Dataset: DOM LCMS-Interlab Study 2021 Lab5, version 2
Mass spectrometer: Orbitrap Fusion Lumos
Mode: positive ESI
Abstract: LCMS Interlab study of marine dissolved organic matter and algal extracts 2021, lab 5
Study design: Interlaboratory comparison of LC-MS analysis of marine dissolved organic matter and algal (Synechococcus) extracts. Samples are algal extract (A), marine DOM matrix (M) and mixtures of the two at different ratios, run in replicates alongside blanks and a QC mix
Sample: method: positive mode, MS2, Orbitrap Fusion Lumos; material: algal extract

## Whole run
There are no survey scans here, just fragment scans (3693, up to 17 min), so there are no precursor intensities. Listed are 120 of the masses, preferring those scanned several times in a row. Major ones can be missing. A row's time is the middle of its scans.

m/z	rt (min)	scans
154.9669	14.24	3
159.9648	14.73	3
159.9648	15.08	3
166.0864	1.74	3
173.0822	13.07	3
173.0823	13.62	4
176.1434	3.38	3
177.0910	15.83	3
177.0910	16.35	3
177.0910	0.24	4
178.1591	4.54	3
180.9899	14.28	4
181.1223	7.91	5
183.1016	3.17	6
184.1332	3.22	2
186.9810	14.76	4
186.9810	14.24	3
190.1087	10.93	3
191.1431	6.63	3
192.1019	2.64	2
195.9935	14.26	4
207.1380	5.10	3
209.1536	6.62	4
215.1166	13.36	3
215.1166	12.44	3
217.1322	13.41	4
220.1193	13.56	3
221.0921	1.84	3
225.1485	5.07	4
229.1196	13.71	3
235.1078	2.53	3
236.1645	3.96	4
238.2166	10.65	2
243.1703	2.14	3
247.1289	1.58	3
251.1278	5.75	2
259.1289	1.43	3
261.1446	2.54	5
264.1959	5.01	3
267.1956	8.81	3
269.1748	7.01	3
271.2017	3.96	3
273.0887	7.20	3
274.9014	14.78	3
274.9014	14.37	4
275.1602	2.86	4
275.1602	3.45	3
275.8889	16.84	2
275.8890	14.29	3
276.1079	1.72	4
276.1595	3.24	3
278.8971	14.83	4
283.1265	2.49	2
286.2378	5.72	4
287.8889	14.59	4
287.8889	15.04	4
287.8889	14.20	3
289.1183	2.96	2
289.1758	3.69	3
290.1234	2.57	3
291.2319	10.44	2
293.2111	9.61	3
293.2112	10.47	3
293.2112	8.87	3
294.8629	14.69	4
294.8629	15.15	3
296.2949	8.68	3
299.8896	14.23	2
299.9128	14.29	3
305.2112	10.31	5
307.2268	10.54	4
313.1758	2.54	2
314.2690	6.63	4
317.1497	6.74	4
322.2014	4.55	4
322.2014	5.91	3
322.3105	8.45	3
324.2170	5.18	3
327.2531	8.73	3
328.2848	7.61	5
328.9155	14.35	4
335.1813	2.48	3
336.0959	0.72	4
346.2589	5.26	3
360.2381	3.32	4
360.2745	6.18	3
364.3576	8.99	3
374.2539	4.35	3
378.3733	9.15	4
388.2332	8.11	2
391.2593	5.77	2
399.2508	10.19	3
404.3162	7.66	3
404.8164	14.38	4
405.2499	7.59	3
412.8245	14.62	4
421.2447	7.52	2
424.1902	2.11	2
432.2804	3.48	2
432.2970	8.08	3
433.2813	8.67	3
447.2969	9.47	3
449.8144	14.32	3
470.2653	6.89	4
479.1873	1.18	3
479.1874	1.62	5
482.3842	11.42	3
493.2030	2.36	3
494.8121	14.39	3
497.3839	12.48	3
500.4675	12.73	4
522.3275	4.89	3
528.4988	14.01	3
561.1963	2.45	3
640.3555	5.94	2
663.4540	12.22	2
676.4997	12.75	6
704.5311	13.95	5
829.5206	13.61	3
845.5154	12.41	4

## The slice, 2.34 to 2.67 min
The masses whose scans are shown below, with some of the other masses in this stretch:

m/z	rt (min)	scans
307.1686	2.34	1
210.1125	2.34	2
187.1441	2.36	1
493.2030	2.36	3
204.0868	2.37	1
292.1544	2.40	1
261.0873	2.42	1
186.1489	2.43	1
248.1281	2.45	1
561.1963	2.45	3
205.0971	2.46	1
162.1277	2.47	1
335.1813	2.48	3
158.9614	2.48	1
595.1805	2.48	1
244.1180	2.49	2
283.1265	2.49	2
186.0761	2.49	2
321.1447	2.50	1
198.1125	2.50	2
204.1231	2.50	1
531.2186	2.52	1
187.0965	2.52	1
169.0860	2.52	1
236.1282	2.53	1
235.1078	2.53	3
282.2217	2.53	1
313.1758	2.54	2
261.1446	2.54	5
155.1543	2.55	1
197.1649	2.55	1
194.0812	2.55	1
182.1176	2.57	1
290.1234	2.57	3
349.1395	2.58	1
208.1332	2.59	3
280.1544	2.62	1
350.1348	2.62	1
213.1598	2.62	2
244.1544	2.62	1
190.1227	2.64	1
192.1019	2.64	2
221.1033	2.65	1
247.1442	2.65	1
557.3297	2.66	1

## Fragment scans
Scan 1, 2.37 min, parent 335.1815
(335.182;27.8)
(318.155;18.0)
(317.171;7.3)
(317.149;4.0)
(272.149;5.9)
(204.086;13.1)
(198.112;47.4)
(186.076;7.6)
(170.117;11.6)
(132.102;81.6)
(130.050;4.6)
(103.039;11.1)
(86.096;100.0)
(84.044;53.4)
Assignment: The ion is C14H27N2O7+. Estimated probability 0.99. Likely class: Carboxylic acids and derivatives.
Peaks:
  84.044 C4H6NO+
  86.096 C5H12N+
  103.039 C4H7O3+
  130.050 C5H8NO3+
  132.102 C6H14NO2+
  170.117 C9H16NO2+
  186.076 C8H12NO4+
  198.112 C10H16NO3+
  204.086 C8H14NO5+
  272.149 C13H22NO5+ (CH5NO2 lost)
  318.155 C14H24NO7+ (NH3 lost)
  335.182 precursor

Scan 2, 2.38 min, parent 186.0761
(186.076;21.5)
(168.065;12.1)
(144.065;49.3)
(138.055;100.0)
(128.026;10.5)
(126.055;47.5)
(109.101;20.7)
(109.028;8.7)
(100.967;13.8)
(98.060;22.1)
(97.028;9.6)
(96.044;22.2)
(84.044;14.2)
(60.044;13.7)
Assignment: The ion is C8H12NO4+. Estimated probability 1.00.
Peaks:
  60.044 C2H6NO+
  84.044 C4H6NO+
  96.044 C5H6NO+ (C3H6O3 lost)
  97.028 C5H5O2+ (C3H7NO2 lost)
  98.060 C5H8NO+ (C3H4O3 lost)
  109.028 C6H5O2+ (C2H7NO2 lost)
  126.055 C6H8NO2+ (C2H4O2 lost)
  138.055 C7H8NO2+ (CH4O2 lost)
  144.065 C6H10NO3+ (C2H2O lost)
  168.065 C8H10NO3+ (H2O lost)
  186.076 precursor

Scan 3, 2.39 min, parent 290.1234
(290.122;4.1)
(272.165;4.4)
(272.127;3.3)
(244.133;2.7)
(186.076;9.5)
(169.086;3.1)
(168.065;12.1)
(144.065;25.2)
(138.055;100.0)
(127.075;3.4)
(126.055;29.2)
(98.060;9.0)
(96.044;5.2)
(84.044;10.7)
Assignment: The ion is C12H20NO7+. Estimated probability 1.00. Likely class: Organooxygen compounds.
Peaks:
  84.044 C4H6NO+
  96.044 C5H6NO+
  98.060 C5H8NO+
  126.055 C6H8NO2+
  138.055 C7H8NO2+
  144.065 C6H10NO3+
  168.065 C8H10NO3+
  186.076 C8H12NO4+
  290.122 precursor

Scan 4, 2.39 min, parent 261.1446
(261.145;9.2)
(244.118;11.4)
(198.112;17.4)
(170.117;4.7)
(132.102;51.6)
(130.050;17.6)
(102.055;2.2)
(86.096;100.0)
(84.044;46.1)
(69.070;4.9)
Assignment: gamma-Glutamylleucine, C11H20N2O5, [M+H]+, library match (level 2). SMILES CC(C)CC(NC(=O)CCC(N)C(=O)O)C(=O)O Stereochemistry is not determined.
Peaks:
  84.044 C4H6NO+
  86.096 C5H12N+
  102.055 C4H8NO2+
  130.050 C5H8NO3+
  132.102 C6H14NO2+
  170.117 C9H16NO2+ (C2H5NO3 lost)
  198.112 C10H16NO3+ (CH5NO2 lost)
  244.118 C11H18NO5+ (NH3 lost)
  261.145 precursor

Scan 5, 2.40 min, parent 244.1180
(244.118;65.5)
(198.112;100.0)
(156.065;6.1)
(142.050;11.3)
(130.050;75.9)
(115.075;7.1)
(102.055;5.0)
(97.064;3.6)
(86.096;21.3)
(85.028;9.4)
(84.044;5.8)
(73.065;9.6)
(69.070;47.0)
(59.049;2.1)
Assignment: Appears at about the same time as scan 4, and together they fit one molecule, C11H20N2O5, as [M+H]+ there and [M+H-NH3]+ here. So this ion is probably C11H18NO5+.
Peaks:
  69.070 C5H9+
  73.065 C4H9O+
  84.044 C4H6NO+
  85.028 C4H5O2+
  86.096 C5H12N+
  102.055 C4H8NO2+
  115.075 C6H11O2+
  130.050 C5H8NO3+
  142.050 C6H8NO3+
  156.065 C7H10NO3+ (C4H8O2 lost)
  198.112 C10H16NO3+ (CH2O2 lost)
  244.118 precursor

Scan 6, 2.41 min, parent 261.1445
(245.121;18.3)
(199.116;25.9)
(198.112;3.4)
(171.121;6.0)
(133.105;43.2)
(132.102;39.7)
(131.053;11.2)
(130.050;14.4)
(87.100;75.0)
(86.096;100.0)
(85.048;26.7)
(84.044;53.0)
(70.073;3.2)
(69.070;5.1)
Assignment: Likely gamma-Glutamylleucine, CC(C)CC(NC(=O)CCC(N)C(=O)O)C(=O)O or a close isomer (C11H20N2O5, [M+H]+). Estimated probability 0.80. Likely class: Carboxylic acids and derivatives.
Peaks:
  69.070 C5H9+
  84.044 C4H6NO+
  86.096 C5H12N+
  130.050 C5H8NO3+
  132.102 C6H14NO2+
Possible structures for C11H20N2O5 [M+H]+ (probability):
  31% gamma-Glutamylleucine, CC(C)CC(NC(=O)CCC(N)C(=O)O)C(=O)O
  4% Glu-Leu, CC(C)CC(NC(=O)C(N)CCC(=O)O)C(=O)O
  4% gamma-Glu-Ile, CCC(C)C(NC(=O)CCC(N)C(=O)O)C(=O)O
  61% not listed

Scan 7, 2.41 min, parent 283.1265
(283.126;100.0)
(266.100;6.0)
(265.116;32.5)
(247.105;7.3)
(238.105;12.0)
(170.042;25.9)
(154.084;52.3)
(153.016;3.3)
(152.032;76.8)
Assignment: Appears at about the same time as scan 4, and together they fit one molecule, C11H20N2O5, as [M+H]+ there and [M+Na]+ here. Tentatively gamma-Glutamylleucine, CC(C)CC(NC(=O)CCC(N)C(=O)O)C(=O)O or a related isomer (C11H20N2O5, [M+Na]+). Estimated probability 0.54.
Peaks:
  152.032 C5H7NNaO3+
  153.016 C5H6NaO4+
  154.084 C6H13NNaO2+
  170.042 C5H9NNaO4+
  238.105 C10H17NNaO4+ (CH3NO lost)
  265.116 C11H18N2NaO4+ (H2O lost)
  266.100 C11H17NNaO5+ (NH3 lost)
  283.126 precursor
Possible structures for C11H20N2O5 [M+Na]+ (probability):
  15% gamma-Glutamylleucine, CC(C)CC(NC(=O)CCC(N)C(=O)O)C(=O)O
  5% gamma-Glu-Ile, CCC(C)C(NC(=O)CCC(N)C(=O)O)C(=O)O
  80% not listed

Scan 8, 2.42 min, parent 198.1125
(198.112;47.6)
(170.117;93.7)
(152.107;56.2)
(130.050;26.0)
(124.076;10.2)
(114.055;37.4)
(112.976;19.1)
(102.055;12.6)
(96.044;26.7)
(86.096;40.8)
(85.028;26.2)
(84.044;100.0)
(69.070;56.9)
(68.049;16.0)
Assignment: The ion is C10H16NO3+. Estimated probability 1.00. Likely class: Carboxylic acids and derivatives.
Peaks:
  68.049 C4H6N+
  69.070 C5H9+
  84.044 C4H6NO+
  85.028 C4H5O2+
  86.096 C5H12N+
  96.044 C5H6NO+
  102.055 C4H8NO2+ (C6H8O lost)
  114.055 C5H8NO2+ (C5H8O lost)
  124.076 C7H10NO+ (C3H6O2 lost)
  130.050 C5H8NO3+ (C5H8 lost)
  152.107 C9H14NO+ (CH2O2 lost)
  170.117 C9H16NO2+ (CO lost)
  198.112 precursor

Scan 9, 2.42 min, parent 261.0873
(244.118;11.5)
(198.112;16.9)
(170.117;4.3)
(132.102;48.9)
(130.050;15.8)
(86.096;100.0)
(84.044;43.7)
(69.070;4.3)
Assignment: Likely 4-(2-Hydroxyethyl)-1-piperazineethanesulfonic acid, O=S(=O)(O)CCN1CCN(CCO)CC1 (C8H18N2O4S, [M+Na]+). Estimated probability 0.73.
Peaks:
  69.070 C5H9+
  84.044 C4H6NO+
  86.096 C5H12N+
  130.050 C5H8NO3+
  132.102 C6H14NO2+
Possible structures for C8H18N2O4S [M+Na]+ (probability):
  73% 4-(2-Hydroxyethyl)-1-piperazineethanesulfonic acid, O=S(=O)(O)CCN1CCN(CCO)CC1
  27% not listed

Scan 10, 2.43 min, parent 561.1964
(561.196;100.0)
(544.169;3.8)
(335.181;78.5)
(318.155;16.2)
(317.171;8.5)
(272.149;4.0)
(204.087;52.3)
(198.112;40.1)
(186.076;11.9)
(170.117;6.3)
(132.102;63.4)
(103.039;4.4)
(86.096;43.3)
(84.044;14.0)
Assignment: Tentative composition C20H37N2O14S+. Estimated probability 0.53.
Peaks:
  84.044 C4H6NO+
  86.096 C5H12N+
  103.039 C4H7O3+
  132.102 C6H14NO2+
  170.117 C9H16NO2+
  186.076 C8H12NO4+
  198.112 C10H16NO3+
  204.087 C8H14NO5+
  272.149 C13H22NO5+
  317.171 C14H25N2O6+
  318.155 C14H24NO7+
  335.181 C14H27N2O7+
  544.169 C20H34NO14S+ (NH3 lost)
  561.196 precursor

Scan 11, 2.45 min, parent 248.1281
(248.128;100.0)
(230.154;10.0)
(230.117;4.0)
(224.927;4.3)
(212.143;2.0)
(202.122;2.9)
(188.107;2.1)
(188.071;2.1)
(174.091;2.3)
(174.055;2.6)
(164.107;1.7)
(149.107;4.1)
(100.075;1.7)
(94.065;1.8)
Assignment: Tentative composition C14H18NO3+. Estimated probability 0.79.
Peaks:
  94.065 C6H8N+
  100.075 C5H10NO+
  164.107 C10H14NO+ (C4H4O2 lost)
  174.055 C10H8NO2+ (C4H10O lost)
  174.091 C11H12NO+ (C3H6O2 lost)
  188.071 C11H10NO2+ (C3H8O lost)
  188.107 C12H14NO+ (C2H4O2 lost)
  202.122 C13H16NO+ (CH2O2 lost)
  230.117 C14H16NO2+ (H2O lost)
  248.128 precursor

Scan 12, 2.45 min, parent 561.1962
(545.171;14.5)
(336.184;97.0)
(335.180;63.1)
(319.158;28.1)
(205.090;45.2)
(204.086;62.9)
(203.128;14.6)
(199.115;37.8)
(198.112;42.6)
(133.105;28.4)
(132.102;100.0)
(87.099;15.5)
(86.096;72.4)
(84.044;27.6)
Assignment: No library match. No confident formula. Fragments with one fitting formula: 132.102 C6H14NO2+, 86.096 C5H12N+, 84.044 C4H6NO+. Commonly read as 86.096 (leucine or isoleucine immonium), 84.044 (glutamate or glutamine fragment), though other structures fit.

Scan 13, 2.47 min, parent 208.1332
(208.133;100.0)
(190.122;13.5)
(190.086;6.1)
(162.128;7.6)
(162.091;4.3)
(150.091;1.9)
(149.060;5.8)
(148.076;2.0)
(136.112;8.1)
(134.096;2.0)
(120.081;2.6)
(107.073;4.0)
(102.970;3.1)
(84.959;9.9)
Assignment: Tentative composition C12H18NO2+. Estimated probability 0.82.
Peaks:
  107.073 C7H9N+•
  120.081 C8H10N+ (C4H8O2 lost)
  134.096 C9H12N+ (C3H6O2 lost)
  136.112 C9H14N+ (C3H4O2 lost)
  148.076 C9H10NO+ (C3H8O lost)
  149.060 C9H9O2+ (C3H9N lost)
  150.091 C9H12NO+ (C3H6O lost)
  162.091 C10H12NO+ (C2H6O lost)
  162.128 C11H16N+ (CH2O2 lost)
  190.122 C12H16NO+ (H2O lost)
  208.133 precursor

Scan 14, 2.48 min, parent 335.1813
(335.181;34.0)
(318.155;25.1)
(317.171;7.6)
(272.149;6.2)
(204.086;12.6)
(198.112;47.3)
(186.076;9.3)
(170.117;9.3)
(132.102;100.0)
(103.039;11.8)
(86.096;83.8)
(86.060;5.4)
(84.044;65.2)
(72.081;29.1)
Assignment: The ion is C14H27N2O7+. Estimated probability 0.99. Likely class: Carboxylic acids and derivatives.
Peaks:
  72.081 C4H10N+
  84.044 C4H6NO+
  86.060 C4H8NO+
  86.096 C5H12N+
  103.039 C4H7O3+
  132.102 C6H14NO2+
  170.117 C9H16NO2+
  186.076 C8H12NO4+
  198.112 C10H16NO3+
  204.086 C8H14NO5+
  272.149 C13H22NO5+ (CH5NO2 lost)
  317.171 C14H25N2O6+ (H2O lost)
  318.155 C14H24NO7+ (NH3 lost)
  335.181 precursor

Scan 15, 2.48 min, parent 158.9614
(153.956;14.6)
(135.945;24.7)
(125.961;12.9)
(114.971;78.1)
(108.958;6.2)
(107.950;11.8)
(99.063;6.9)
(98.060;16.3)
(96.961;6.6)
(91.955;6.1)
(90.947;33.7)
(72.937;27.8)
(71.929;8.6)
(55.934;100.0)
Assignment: Reads as salt cluster ion. Estimated probability 0.80.

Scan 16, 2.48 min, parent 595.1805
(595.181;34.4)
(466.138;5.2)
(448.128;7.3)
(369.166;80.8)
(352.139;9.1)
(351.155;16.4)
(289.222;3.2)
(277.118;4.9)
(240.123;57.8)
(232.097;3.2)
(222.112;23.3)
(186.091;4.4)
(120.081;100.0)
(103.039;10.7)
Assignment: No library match. No confident formula. Fragments with one fitting formula: 120.081 C8H10N+, 103.039 C4H7O3+. Commonly read as 120.081 (phenylalanine immonium), though other structures fit.

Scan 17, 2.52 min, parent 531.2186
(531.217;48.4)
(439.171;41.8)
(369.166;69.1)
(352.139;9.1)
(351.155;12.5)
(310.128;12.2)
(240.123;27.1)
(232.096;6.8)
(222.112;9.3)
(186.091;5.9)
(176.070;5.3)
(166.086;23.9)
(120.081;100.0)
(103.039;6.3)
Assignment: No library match. Ranked ion formulas (unconfirmed): C23H35N2O12+, score 0.67. Assuming C23H35N2O12+: peaks explained: 439.171 C20H27N2O9+, 369.166 C17H25N2O7+, 352.139 C17H22NO7+, 351.155 C17H23N2O6+, 310.128 C15H20NO6+, 240.123 C12H18NO4+, 232.096 C13H14NO3+, 222.112 C12H16NO3+, 186.091 C12H12NO+, 176.070 C10H10NO2+, 166.086 C9H12NO2+, 120.081 C8H10N+, 103.039 C4H7O3+. Neutral losses: C6H10O5 to 369.166, C6H12O6 to 351.155.

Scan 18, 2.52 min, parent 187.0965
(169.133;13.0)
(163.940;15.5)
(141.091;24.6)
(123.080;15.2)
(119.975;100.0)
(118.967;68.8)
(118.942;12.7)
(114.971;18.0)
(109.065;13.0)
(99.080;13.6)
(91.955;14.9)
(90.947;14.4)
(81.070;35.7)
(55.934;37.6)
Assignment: Ion C9H15O4+, likely [M+H]+ of C9H14O4; structure open. Some main peaks are unassigned, so the spectrum may be mixed.

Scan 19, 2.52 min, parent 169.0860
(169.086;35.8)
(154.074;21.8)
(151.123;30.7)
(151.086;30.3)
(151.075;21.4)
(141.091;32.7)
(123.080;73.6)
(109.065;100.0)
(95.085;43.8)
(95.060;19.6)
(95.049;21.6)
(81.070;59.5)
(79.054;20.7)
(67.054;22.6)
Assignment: Appears at about the same time as scan 18, and together they fit one molecule, C9H14O4, as [M+H]+ there and [M+H-H2O]+ here. That would make the ion C9H13O3+.
Peaks:
  67.054 C5H7+
  79.054 C6H7+ (C3H6O3 lost)
  81.070 C6H9+ (C3H4O3 lost)
  95.049 C6H7O+ (C3H6O2 lost)
  95.085 C7H11+ (C2H2O3 lost)
  109.065 C7H9O+ (C2H4O2 lost)
  123.080 C8H11O+ (CH2O2 lost)
  141.091 C8H13O2+ (CO lost)
  151.075 C9H11O2+ (H2O lost)
  169.086 precursor

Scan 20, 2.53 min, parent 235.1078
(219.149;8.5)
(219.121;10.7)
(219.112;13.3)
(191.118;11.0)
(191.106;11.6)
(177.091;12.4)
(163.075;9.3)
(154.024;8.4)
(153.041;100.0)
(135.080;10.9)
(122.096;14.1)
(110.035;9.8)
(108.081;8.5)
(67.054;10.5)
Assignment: The ion is C12H15N2O3+. This scan alone may not settle the call.

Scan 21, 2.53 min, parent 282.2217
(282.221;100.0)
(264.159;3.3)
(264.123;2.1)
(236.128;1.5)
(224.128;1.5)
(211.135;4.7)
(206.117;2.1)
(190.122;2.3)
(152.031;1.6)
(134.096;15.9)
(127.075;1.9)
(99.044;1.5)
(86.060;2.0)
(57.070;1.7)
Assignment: Ion C20H28N+, likely [M+H]+ of C20H27N; structure open. Estimated probability 0.82.
Peaks:
  57.070 C4H9+
  134.096 C9H12N+
  211.135 C15H17N+•
  282.221 precursor

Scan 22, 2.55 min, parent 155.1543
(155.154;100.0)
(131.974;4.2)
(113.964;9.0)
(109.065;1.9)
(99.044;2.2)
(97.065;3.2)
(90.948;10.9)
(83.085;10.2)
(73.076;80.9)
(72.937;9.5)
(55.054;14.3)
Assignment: The ion is C9H19N2+. Estimated probability 0.99. Likely class: Organonitrogen compounds.
Peaks:
  55.054 C4H7+
  73.076 C3H9N2+ (C6H10 lost)
  83.085 C6H11+ (C3H8N2 lost)
  155.154 precursor

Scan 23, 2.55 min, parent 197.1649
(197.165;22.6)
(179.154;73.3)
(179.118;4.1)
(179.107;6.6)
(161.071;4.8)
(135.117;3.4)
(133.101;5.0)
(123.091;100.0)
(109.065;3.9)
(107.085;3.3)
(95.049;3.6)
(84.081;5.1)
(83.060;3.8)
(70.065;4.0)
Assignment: The ion is C11H21N2O+. Estimated probability 1.00.
Peaks:
  84.081 C5H10N+
  123.091 C7H11N2+ (C4H10O lost)
  133.101 C10H13+
  179.154 C11H19N2+ (H2O lost)
  197.165 precursor

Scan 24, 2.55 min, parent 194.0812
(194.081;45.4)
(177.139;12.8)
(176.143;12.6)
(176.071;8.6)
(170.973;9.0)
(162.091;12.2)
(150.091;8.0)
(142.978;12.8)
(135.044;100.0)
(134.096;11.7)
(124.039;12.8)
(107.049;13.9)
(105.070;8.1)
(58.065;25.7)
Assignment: Ion C10H12NO3+, likely [M+H]+ of C10H11NO3; structure open. Estimated probability 0.84.
Peaks:
  58.065 C3H8N+
  105.070 C8H9+ (C2H3NO3 lost)
  107.049 C7H7O+ (C3H5NO2 lost)
  124.039 C6H6NO2+ (C4H6O lost)
  135.044 C8H7O2+ (C2H5NO lost)
  150.091 C9H12NO+ (CO2 lost)
  176.071 C10H10NO2+ (H2O lost)
  194.081 precursor

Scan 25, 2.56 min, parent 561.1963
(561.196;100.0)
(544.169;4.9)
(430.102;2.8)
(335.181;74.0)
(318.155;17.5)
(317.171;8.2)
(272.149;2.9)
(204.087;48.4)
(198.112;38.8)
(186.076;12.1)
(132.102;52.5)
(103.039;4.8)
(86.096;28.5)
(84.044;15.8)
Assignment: Tentative composition C20H37N2O14S+. Estimated probability 0.53.
Peaks:
  84.044 C4H6NO+
  86.096 C5H12N+
  103.039 C4H7O3+
  132.102 C6H14NO2+
  186.076 C8H12NO4+
  198.112 C10H16NO3+
  204.087 C8H14NO5+
  317.171 C14H25N2O6+
  318.155 C14H24NO7+
  335.181 C14H27N2O7+
  544.169 C20H34NO14S+ (NH3 lost)
  561.196 precursor

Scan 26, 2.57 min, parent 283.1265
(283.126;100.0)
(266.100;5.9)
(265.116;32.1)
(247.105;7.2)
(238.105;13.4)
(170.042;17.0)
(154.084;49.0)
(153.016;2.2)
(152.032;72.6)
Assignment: Comes out with scan 4, and together they fit one molecule, C11H20N2O5, as [M+H]+ there and [M+Na]+ here. Tentatively gamma-Glutamylleucine, CC(C)CC(NC(=O)CCC(N)C(=O)O)C(=O)O or a related isomer (C11H20N2O5, [M+Na]+). Estimated probability 0.54. Likely class: Carboxylic acids and derivatives.
Peaks:
  152.032 C5H7NNaO3+
  154.084 C6H13NNaO2+
  170.042 C5H9NNaO4+
  238.105 C10H17NNaO4+ (CH3NO lost)
  265.116 C11H18N2NaO4+ (H2O lost)
  266.100 C11H17NNaO5+ (NH3 lost)
  283.126 precursor
Possible structures for C11H20N2O5 [M+Na]+ (probability):
  15% gamma-Glutamylleucine, CC(C)CC(NC(=O)CCC(N)C(=O)O)C(=O)O
  5% gamma-Glu-Ile, CCC(C)C(NC(=O)CCC(N)C(=O)O)C(=O)O
  80% not listed

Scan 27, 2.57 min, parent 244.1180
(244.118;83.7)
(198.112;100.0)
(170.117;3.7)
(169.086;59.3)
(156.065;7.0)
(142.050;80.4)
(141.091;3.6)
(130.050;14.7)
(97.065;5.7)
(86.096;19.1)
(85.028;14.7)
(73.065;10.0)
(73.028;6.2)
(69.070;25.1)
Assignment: Comes out with scan 4, and together they fit one molecule, C11H20N2O5, as [M+H]+ there and [M+H-NH3]+ here. So this ion is probably C11H18NO5+.
Peaks:
  69.070 C5H9+
  73.028 C3H5O2+
  73.065 C4H9O+
  85.028 C4H5O2+
  86.096 C5H12N+
  97.065 C6H9O+
  130.050 C5H8NO3+
  142.050 C6H8NO3+
  156.065 C7H10NO3+ (C4H8O2 lost)
  169.086 C9H13O3+ (C2H5NO2 lost)
  198.112 C10H16NO3+ (CH2O2 lost)
  244.118 precursor
Possible structures for C11H17NO5 [M+H]+ (probability):
  37% CC(C)CC(C(=O)O)N1CC(C(=O)O)CC1=O
  5% CCC(C)C(C(=O)O)N1CC(C(=O)O)CC1=O
  58% not listed

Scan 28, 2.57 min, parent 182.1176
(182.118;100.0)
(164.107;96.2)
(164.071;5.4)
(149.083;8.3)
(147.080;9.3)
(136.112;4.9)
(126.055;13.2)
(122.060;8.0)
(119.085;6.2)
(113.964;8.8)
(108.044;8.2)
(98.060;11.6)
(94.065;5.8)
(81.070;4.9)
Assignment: The ion is C10H16NO2+. Estimated probability 1.00.
Peaks:
  81.070 C6H9+
  94.065 C6H8N+ (C4H8O2 lost)
  98.060 C5H8NO+ (C5H8O lost)
  108.044 C6H6NO+ (C4H10O lost)
  119.085 C9H11+ (CH5NO2 lost)
  122.060 C7H8NO+ (C3H8O lost)
  126.055 C6H8NO2+ (C4H8 lost)
  136.112 C9H14N+ (CH2O2 lost)
  147.080 C10H11O+ (H2O + NH3 lost)
  164.107 C10H14NO+ (H2O lost)
  182.118 precursor

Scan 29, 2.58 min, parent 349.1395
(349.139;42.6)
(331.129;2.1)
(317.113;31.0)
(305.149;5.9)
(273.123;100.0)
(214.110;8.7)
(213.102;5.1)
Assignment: Ion C17H21N2O6+, likely [M+H]+ of C17H20N2O6; structure open. Estimated probability 0.87.
Peaks:
  213.102 C13H13N2O+
  273.123 C15H17N2O3+ (C2H4O3 lost)
  305.149 C16H21N2O4+ (CO2 lost)
  317.113 C16H17N2O5+ (CH4O lost)
  349.139 precursor

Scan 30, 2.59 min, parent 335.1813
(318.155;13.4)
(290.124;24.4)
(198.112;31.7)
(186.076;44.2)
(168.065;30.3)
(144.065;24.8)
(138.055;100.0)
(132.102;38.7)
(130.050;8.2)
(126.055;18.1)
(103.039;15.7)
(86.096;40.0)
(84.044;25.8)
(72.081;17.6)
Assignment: The ion is C14H27N2O7+. Estimated probability 0.99. Likely class: Carboxylic acids and derivatives.
Peaks:
  72.081 C4H10N+
  84.044 C4H6NO+
  86.096 C5H12N+
  103.039 C4H7O3+
  126.055 C6H8NO2+
  130.050 C5H8NO3+
  132.102 C6H14NO2+
  138.055 C7H8NO2+
  144.065 C6H10NO3+
  168.065 C8H10NO3+
  186.076 C8H12NO4+
  198.112 C10H16NO3+
  290.124 C12H20NO7+ (C2H7N lost)
  318.155 C14H24NO7+ (NH3 lost)

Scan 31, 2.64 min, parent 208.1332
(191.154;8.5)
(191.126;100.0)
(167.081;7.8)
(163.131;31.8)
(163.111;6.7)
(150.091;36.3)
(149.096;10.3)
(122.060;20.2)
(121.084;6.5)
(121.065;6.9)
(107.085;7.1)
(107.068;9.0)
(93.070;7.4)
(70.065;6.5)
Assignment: Tentative composition C12H18NO2+. Some main peaks are unassigned, so the spectrum may be mixed.

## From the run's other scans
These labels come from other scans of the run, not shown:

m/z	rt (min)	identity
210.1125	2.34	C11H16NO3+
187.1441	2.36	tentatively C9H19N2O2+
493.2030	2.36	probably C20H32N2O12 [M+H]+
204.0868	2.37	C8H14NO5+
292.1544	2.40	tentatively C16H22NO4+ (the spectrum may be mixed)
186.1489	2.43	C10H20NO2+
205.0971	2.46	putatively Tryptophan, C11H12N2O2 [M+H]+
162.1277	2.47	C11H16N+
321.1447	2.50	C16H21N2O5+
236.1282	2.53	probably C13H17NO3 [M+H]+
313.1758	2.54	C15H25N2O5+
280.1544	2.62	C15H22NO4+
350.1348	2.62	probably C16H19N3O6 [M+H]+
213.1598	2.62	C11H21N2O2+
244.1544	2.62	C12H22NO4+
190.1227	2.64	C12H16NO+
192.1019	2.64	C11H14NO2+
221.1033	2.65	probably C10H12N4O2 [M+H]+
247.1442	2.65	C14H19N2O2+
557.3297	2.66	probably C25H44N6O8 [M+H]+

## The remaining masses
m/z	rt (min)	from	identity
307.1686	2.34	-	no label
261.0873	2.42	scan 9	likely 4-(2-Hydroxyethyl)-1-piperazineethanesulfonic acid, C8H18N2O4S [M+Na]+, usually a lab contaminant
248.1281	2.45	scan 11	tentatively C14H18NO3+
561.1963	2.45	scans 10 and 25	tentatively C20H37N2O14S+
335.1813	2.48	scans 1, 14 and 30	C14H27N2O7+
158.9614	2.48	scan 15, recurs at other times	probably a salt cluster ion (perhaps background, or a peak's tail)
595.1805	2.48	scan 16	no label
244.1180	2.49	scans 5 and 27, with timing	probably [M+H-NH3]+ of the molecule that gives 261.1446 (putatively gamma-Glutamylleucine or an isomer)
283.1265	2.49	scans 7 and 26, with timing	probably [M+Na]+ of the molecule that gives 261.1446 (putatively gamma-Glutamylleucine or an isomer)
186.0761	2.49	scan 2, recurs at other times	C8H12NO4+ (perhaps background, or a peak's tail)
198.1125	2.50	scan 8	C10H16NO3+
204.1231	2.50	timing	probably [M+NH4]+ of the molecule that gives 187.0965 (C9H14O4)
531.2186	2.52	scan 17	no label
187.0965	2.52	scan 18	probably C9H14O4 [M+H]+ (the spectrum may be mixed)
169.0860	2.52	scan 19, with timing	probably [M+H-H2O]+ of the molecule that gives 187.0965 (C9H14O4)
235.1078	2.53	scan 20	probably C12H15N2O3+
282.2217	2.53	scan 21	probably C20H27N [M+H]+
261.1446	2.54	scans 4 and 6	putatively gamma-Glutamylleucine or an isomer, C11H20N2O5 [M+H]+
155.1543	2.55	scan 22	C9H19N2+
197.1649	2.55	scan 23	C11H21N2O+
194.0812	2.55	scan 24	probably C10H11NO3 [M+H]+
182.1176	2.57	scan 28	C10H16NO2+
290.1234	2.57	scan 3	C12H20NO7+
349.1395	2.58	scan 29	probably C17H20N2O6 [M+H]+
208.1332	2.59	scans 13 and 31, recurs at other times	tentatively C12H18NO2+ (perhaps background, or a peak's tail)

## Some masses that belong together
- At 2.52 min, 3 masses probably come from one molecule, C9H14O4: 187.0965 [M+H]+, 204.1231 [M+NH4]+ and 169.0860 [M+H-H2O]+.
- At 2.54 min, 3 masses probably come from one molecule, putatively gamma-Glutamylleucine or an isomer (C11H20N2O5): 261.1446 [M+H]+, 283.1265 [M+Na]+ and 244.1180 [M+H-NH3]+.